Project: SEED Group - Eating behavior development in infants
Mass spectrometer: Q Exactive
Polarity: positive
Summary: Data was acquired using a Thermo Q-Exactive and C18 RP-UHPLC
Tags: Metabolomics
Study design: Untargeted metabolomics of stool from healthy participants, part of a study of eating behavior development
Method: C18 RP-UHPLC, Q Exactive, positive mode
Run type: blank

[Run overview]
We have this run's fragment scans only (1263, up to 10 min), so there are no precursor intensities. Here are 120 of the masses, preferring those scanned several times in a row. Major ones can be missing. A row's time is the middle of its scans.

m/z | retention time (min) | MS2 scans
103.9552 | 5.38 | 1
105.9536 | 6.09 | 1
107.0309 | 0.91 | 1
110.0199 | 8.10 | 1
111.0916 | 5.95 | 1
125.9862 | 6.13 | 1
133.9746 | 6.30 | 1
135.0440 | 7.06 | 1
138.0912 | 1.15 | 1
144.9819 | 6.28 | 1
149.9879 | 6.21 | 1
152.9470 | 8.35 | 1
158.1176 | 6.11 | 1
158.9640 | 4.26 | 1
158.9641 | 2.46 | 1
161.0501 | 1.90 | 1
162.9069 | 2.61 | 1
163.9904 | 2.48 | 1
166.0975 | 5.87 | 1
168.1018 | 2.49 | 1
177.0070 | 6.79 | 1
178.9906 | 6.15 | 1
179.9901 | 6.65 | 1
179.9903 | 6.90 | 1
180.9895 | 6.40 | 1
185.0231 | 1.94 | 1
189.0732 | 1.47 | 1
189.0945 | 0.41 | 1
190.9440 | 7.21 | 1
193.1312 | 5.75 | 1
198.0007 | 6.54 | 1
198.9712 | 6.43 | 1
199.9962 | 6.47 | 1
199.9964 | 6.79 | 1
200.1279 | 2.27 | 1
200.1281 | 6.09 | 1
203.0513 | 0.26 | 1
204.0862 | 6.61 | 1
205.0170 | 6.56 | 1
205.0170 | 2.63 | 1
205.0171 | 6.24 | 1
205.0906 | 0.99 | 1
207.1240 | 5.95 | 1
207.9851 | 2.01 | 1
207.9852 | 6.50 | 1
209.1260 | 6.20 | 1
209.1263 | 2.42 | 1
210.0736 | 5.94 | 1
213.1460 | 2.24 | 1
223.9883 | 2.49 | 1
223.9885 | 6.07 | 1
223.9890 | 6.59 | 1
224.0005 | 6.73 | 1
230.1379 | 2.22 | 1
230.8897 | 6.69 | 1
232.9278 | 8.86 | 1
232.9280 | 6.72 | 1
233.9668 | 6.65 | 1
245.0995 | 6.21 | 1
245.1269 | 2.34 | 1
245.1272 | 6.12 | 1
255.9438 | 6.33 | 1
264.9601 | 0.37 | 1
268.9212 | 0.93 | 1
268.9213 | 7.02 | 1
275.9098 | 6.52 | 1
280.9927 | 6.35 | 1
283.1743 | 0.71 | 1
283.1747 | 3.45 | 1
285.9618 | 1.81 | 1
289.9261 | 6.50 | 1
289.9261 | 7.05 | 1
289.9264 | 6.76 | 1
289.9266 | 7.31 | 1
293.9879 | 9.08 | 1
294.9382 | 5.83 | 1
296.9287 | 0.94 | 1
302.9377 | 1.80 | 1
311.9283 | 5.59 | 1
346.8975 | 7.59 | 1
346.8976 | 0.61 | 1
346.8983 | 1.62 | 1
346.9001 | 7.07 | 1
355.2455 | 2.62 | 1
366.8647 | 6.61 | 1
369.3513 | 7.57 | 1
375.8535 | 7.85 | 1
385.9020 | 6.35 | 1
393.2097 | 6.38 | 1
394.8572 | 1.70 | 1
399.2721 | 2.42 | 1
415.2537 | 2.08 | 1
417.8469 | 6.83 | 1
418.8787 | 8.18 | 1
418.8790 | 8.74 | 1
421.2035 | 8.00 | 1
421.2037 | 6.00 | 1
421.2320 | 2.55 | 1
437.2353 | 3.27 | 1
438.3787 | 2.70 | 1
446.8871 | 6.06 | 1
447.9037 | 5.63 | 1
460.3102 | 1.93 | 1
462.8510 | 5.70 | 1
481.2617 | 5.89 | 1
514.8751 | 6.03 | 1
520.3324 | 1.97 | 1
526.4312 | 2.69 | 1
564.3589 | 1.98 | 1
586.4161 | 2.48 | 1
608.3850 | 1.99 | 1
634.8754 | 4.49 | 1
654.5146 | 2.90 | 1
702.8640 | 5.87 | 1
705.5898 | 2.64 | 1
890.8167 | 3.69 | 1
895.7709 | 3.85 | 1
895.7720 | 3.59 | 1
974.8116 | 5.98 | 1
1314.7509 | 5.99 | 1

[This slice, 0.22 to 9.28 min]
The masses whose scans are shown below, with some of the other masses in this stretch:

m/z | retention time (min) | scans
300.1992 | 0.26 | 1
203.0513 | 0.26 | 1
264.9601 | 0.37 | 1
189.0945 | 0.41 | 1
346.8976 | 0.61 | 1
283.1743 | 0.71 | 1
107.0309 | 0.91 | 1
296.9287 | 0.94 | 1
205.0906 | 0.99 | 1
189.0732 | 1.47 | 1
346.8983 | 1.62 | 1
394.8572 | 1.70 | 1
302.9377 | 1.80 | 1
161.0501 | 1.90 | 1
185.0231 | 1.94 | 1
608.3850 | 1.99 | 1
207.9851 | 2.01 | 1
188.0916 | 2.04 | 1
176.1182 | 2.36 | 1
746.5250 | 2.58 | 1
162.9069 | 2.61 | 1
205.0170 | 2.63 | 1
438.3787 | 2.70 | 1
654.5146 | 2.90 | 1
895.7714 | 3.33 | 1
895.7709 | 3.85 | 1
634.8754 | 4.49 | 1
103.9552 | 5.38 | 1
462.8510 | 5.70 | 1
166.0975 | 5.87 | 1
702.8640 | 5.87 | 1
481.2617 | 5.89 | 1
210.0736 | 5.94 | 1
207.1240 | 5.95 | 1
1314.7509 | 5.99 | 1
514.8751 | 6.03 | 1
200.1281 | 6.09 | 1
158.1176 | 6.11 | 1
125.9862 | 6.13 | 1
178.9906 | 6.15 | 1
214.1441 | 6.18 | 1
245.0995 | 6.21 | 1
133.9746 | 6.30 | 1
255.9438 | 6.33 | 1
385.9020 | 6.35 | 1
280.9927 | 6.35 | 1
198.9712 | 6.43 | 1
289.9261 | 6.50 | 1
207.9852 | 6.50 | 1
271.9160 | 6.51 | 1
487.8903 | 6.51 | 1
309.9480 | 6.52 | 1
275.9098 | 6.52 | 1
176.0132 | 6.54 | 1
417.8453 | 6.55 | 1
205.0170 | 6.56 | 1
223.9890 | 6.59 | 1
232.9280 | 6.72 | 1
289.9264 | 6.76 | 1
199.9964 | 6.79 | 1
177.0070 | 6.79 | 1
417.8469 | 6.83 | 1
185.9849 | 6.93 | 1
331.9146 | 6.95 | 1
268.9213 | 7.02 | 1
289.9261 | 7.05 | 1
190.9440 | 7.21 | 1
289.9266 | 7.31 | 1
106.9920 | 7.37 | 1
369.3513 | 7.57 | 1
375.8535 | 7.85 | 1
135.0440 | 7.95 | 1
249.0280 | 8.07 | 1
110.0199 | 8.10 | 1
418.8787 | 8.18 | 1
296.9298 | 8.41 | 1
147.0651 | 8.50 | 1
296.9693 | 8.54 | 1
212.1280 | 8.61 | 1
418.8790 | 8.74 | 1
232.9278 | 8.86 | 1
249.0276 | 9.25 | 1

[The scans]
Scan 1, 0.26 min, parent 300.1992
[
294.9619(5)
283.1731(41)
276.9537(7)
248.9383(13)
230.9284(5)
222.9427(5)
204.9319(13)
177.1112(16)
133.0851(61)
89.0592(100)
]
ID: [M+NH4]+ of C12H26O7, probably Hexaethylene glycol, OCCOCCOCCOCCOCCOCCO. Estimated probability 0.83.
Peak assignments: 133.0851 C6H13O3+ | 89.0592 C4H9O2+
Ranked candidates for C12H26O7 [M+NH4]+: 83% Hexaethylene glycol, OCCOCCOCCOCCOCCOCCO | 17% none of these

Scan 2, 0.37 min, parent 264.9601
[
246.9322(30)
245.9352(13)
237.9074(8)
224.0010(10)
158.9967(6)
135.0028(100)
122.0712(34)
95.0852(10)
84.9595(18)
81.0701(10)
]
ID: No annotation.

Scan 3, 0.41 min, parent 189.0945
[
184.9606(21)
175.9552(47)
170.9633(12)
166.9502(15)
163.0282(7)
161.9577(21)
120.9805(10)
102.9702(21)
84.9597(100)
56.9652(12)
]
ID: Best ion formula, uncertain: C8H14NO4+. The selected precursor is its M+1 isotope peak.

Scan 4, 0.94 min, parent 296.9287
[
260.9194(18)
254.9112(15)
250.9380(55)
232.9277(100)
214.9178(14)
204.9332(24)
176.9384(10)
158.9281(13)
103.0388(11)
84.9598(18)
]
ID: Reads as inorganic or metal-containing ion. Estimated probability 0.80.

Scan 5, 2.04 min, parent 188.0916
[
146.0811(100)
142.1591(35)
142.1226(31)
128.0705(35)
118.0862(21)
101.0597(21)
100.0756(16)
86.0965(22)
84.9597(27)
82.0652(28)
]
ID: Likely formula C8H13NO4 ([M+H]+, ion C8H14NO4+). Estimated probability 0.76.
Peak assignments: 146.0811 C6H12NO3+ loss of C2H2O | 128.0705 C6H10NO2+ loss of C2H4O2 | 118.0862 C5H12NO2+ loss of C3H2O2 | 101.0597 C5H9O2+ loss of C3H5NO2 | 100.0756 C5H10NO+ loss of C3H4O3 | 86.0965 C5H12N+ | 82.0652 C5H8N+

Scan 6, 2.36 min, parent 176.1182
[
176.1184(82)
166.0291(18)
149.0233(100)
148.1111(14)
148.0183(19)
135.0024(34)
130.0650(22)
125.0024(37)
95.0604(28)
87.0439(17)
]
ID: Best ion formula, uncertain: C10H14N3+. A better scan would help confirm this.

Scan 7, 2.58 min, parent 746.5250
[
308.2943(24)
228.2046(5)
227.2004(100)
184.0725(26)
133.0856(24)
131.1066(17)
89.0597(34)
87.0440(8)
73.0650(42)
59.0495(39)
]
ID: Best ion formula, uncertain: C36H76NO14+. Estimated probability 0.51.
Peak assignments: 308.2943 C20H38NO+ | 227.2004 C14H27O2+ | 133.0856 C6H13O3+ | 131.1066 C7H15O2+ | 89.0597 C4H9O2+ | 87.0440 C4H7O2+ | 73.0650 C4H9O+ | 59.0495 C3H7O+

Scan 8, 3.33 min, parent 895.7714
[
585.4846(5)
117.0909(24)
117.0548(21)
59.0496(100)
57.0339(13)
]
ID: Low-mass fragments fit 117.0548 C5H9O3+, 59.0496 C3H7O+, 57.0339 C3H5O+.

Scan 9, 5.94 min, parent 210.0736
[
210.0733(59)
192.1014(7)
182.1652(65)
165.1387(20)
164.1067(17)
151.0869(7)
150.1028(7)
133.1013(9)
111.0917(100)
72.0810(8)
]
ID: The ion is C8H13NNaO4+. Another ion of the same compound would help confirm this. Some main peaks are unassigned, so the spectrum may be mixed.

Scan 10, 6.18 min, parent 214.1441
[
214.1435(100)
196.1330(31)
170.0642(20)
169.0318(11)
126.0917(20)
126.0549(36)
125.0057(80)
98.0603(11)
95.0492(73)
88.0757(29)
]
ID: Best ion formula, uncertain: C11H20NO3+. Estimated probability 0.68.
Peak assignments: 214.1435 C11H20NO3+ precursor | 196.1330 C11H18NO2+ loss of H2O | 126.0917 C7H12NO+ loss of C4H8O2 | 126.0549 C6H8NO2+ loss of C5H12O | 98.0603 C5H8NO+ | 95.0492 C6H7O+ | 88.0757 C4H10NO+

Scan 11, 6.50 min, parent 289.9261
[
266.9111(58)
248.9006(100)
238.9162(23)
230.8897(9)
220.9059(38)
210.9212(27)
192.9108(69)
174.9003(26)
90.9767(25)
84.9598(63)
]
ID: Reads as inorganic or metal-containing ion. Estimated probability 0.80.

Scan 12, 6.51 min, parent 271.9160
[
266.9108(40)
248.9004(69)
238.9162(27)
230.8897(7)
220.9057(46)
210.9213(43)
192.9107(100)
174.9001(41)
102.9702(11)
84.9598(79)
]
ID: Reads as inorganic or metal-containing ion. Estimated probability 0.80.

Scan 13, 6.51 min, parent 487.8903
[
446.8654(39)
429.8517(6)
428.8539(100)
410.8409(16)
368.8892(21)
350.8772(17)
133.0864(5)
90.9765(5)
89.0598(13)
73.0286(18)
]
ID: Reads as inorganic or metal-containing ion. Estimated probability 0.80.

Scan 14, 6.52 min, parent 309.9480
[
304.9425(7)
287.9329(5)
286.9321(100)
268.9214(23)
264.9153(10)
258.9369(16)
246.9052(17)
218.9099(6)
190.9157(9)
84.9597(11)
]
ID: Reads as inorganic or metal-containing ion. Estimated probability 0.80.

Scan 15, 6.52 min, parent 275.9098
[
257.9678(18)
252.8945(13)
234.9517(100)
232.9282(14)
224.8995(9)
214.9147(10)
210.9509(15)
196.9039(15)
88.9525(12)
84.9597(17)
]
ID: Reads as inorganic or metal-containing ion. Estimated probability 0.80.

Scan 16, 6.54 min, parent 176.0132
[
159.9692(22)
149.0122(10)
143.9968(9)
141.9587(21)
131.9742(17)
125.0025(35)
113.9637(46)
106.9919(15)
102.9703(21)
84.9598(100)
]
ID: Reads as inorganic or metal-containing ion. Estimated probability 0.80.

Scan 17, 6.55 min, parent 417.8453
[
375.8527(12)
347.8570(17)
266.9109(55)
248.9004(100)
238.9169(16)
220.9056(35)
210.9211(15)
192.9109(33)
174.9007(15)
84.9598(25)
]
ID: Reads as inorganic or metal-containing ion. Estimated probability 0.80.

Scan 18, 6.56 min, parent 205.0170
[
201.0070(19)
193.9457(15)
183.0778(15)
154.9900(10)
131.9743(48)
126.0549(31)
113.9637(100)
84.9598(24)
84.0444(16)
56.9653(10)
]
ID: Probably not a sample metabolite as such: iron adduct ion, FeC7H9N4+. Estimated probability 0.83.

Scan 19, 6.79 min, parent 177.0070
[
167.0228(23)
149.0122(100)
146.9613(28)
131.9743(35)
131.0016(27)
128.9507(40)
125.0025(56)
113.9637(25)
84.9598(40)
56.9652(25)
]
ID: Probably not a sample metabolite as such: calcium adduct ion, CaC4H9O5+. Estimated probability 0.91.

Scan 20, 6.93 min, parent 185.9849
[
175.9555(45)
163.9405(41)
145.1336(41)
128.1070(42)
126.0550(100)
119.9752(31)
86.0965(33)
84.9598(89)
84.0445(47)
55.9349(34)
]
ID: Reads as inorganic or metal-containing ion. Estimated probability 0.65.

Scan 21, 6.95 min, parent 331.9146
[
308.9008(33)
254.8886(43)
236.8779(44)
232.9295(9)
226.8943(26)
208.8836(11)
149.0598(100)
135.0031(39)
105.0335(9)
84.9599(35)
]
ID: Reads as inorganic or metal-containing ion. Estimated probability 0.65.

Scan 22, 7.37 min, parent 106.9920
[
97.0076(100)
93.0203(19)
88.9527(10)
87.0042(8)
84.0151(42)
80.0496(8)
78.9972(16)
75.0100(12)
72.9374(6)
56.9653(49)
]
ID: Probably not a sample metabolite as such: calcium adduct ion, CaC3H3N2+. Estimated probability 0.55.

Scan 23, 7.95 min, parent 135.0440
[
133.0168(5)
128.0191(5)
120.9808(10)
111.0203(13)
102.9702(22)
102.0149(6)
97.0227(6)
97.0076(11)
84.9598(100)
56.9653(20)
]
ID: Probably not a sample metabolite as such: calcium adduct ion, CaC2H11N2O2+. Estimated probability 0.87.

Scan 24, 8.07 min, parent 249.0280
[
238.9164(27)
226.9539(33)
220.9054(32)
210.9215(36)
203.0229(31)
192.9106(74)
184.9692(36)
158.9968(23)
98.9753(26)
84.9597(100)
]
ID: Reads as inorganic or metal-containing ion. Estimated probability 0.80.

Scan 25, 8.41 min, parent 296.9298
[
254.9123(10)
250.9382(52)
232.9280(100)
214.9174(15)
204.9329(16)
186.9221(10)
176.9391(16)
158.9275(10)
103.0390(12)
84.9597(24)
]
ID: Reads as inorganic or metal-containing ion. Estimated probability 0.80.

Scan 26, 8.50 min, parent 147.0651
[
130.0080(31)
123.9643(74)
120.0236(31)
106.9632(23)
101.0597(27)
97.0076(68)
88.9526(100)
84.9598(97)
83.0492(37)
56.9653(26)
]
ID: Likely formula C6H10O4 ([M+H]+, ion C6H11O4+). Some main peaks are unassigned, so the spectrum may be mixed.

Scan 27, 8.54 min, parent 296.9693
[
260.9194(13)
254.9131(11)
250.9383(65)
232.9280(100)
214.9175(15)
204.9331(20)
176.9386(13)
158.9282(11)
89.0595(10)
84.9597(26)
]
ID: Reads as inorganic or metal-containing ion. Estimated probability 0.80.

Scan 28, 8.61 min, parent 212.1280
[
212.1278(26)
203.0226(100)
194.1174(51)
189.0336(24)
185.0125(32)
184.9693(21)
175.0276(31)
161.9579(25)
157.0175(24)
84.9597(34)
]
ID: Likely formula C11H17NO3 ([M+H]+, ion C11H18NO3+). Some main peaks are unassigned, so the spectrum may be mixed.

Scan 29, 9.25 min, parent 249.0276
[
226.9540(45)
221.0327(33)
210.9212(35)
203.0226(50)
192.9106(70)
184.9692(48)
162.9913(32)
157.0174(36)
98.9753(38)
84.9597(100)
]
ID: Reads as inorganic or metal-containing ion. Estimated probability 0.80.

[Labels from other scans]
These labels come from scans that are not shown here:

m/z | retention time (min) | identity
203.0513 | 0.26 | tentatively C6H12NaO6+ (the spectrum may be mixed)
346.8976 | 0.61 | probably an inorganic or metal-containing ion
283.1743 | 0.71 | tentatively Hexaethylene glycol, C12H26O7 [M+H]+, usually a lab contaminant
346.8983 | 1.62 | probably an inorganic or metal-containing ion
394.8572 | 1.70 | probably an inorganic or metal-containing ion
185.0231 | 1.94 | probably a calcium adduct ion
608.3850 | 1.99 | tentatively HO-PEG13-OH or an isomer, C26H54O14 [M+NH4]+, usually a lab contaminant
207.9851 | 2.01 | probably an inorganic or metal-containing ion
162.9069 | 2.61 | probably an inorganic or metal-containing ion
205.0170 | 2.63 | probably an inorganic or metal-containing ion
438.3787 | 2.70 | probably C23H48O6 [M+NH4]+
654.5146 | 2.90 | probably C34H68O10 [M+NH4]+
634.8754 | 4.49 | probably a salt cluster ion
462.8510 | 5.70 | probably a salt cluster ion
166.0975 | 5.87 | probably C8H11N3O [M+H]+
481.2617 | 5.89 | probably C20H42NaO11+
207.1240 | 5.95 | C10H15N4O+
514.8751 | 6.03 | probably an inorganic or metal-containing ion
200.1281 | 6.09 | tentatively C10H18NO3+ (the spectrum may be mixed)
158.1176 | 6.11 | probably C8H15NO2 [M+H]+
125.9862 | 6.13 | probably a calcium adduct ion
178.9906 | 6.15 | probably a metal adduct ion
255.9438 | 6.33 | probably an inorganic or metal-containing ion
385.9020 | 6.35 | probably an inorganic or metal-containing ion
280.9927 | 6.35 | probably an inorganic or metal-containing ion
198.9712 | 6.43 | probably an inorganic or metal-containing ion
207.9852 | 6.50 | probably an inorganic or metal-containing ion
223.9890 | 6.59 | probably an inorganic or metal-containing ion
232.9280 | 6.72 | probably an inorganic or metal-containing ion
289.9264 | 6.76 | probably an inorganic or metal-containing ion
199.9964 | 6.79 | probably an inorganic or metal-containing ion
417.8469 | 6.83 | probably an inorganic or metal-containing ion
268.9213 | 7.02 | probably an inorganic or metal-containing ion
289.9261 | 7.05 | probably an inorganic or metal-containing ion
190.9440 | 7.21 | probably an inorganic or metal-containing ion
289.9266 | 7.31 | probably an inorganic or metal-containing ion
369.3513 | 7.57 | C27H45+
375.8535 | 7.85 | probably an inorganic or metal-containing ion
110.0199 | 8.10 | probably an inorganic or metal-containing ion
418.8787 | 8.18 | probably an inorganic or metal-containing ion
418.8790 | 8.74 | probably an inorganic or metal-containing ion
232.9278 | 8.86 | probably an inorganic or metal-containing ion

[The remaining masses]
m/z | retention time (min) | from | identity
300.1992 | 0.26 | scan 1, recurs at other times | likely Hexaethylene glycol, C12H26O7 [M+NH4]+, usually a lab contaminant (perhaps background, or a peak's tail)
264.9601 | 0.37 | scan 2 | unknown
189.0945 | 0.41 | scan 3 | perhaps an isotope peak of C8H14NO4+
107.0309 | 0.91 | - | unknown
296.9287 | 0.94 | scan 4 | probably an inorganic or metal-containing ion
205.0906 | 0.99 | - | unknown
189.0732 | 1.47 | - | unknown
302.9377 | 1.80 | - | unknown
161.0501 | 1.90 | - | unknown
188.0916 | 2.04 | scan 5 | probably C8H13NO4 [M+H]+
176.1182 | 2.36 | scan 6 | tentatively C10H14N3+
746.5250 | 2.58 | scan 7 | tentatively C36H76NO14+
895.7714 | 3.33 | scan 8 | unknown
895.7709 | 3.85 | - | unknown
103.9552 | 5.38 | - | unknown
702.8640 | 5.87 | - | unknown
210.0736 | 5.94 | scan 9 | probably C8H13NNaO4+ (the spectrum may be mixed)
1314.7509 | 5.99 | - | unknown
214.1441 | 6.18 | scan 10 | tentatively C11H20NO3+
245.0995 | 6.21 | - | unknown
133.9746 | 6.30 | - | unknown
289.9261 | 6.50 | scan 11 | probably an inorganic or metal-containing ion
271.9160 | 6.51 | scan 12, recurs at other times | probably an inorganic or metal-containing ion (perhaps background, or a peak's tail)
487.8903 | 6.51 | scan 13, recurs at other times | probably an inorganic or metal-containing ion (perhaps background, or a peak's tail)
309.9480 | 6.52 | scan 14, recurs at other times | probably an inorganic or metal-containing ion (perhaps background, or a peak's tail)
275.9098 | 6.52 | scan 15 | probably an inorganic or metal-containing ion
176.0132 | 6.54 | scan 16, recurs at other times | probably an inorganic or metal-containing ion (perhaps background, or a peak's tail)
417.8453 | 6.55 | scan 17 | probably an inorganic or metal-containing ion
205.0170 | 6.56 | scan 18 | probably an iron adduct ion
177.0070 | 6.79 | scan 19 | probably a calcium adduct ion
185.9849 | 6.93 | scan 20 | probably an inorganic or metal-containing ion
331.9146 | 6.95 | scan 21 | probably an inorganic or metal-containing ion
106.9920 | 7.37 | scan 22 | probably a calcium adduct ion
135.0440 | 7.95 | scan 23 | probably a calcium adduct ion
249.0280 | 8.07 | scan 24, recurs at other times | probably an inorganic or metal-containing ion (perhaps background, or a peak's tail)
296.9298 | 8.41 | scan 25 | probably an inorganic or metal-containing ion
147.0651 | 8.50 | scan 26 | probably C6H10O4 [M+H]+ (the spectrum may be mixed)
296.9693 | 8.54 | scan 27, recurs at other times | probably an inorganic or metal-containing ion (perhaps background, or a peak's tail)
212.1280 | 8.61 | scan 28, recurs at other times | probably C11H17NO3 [M+H]+ (the spectrum may be mixed) (perhaps background, or a peak's tail)
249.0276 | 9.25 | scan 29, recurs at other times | probably an inorganic or metal-containing ion (perhaps background, or a peak's tail)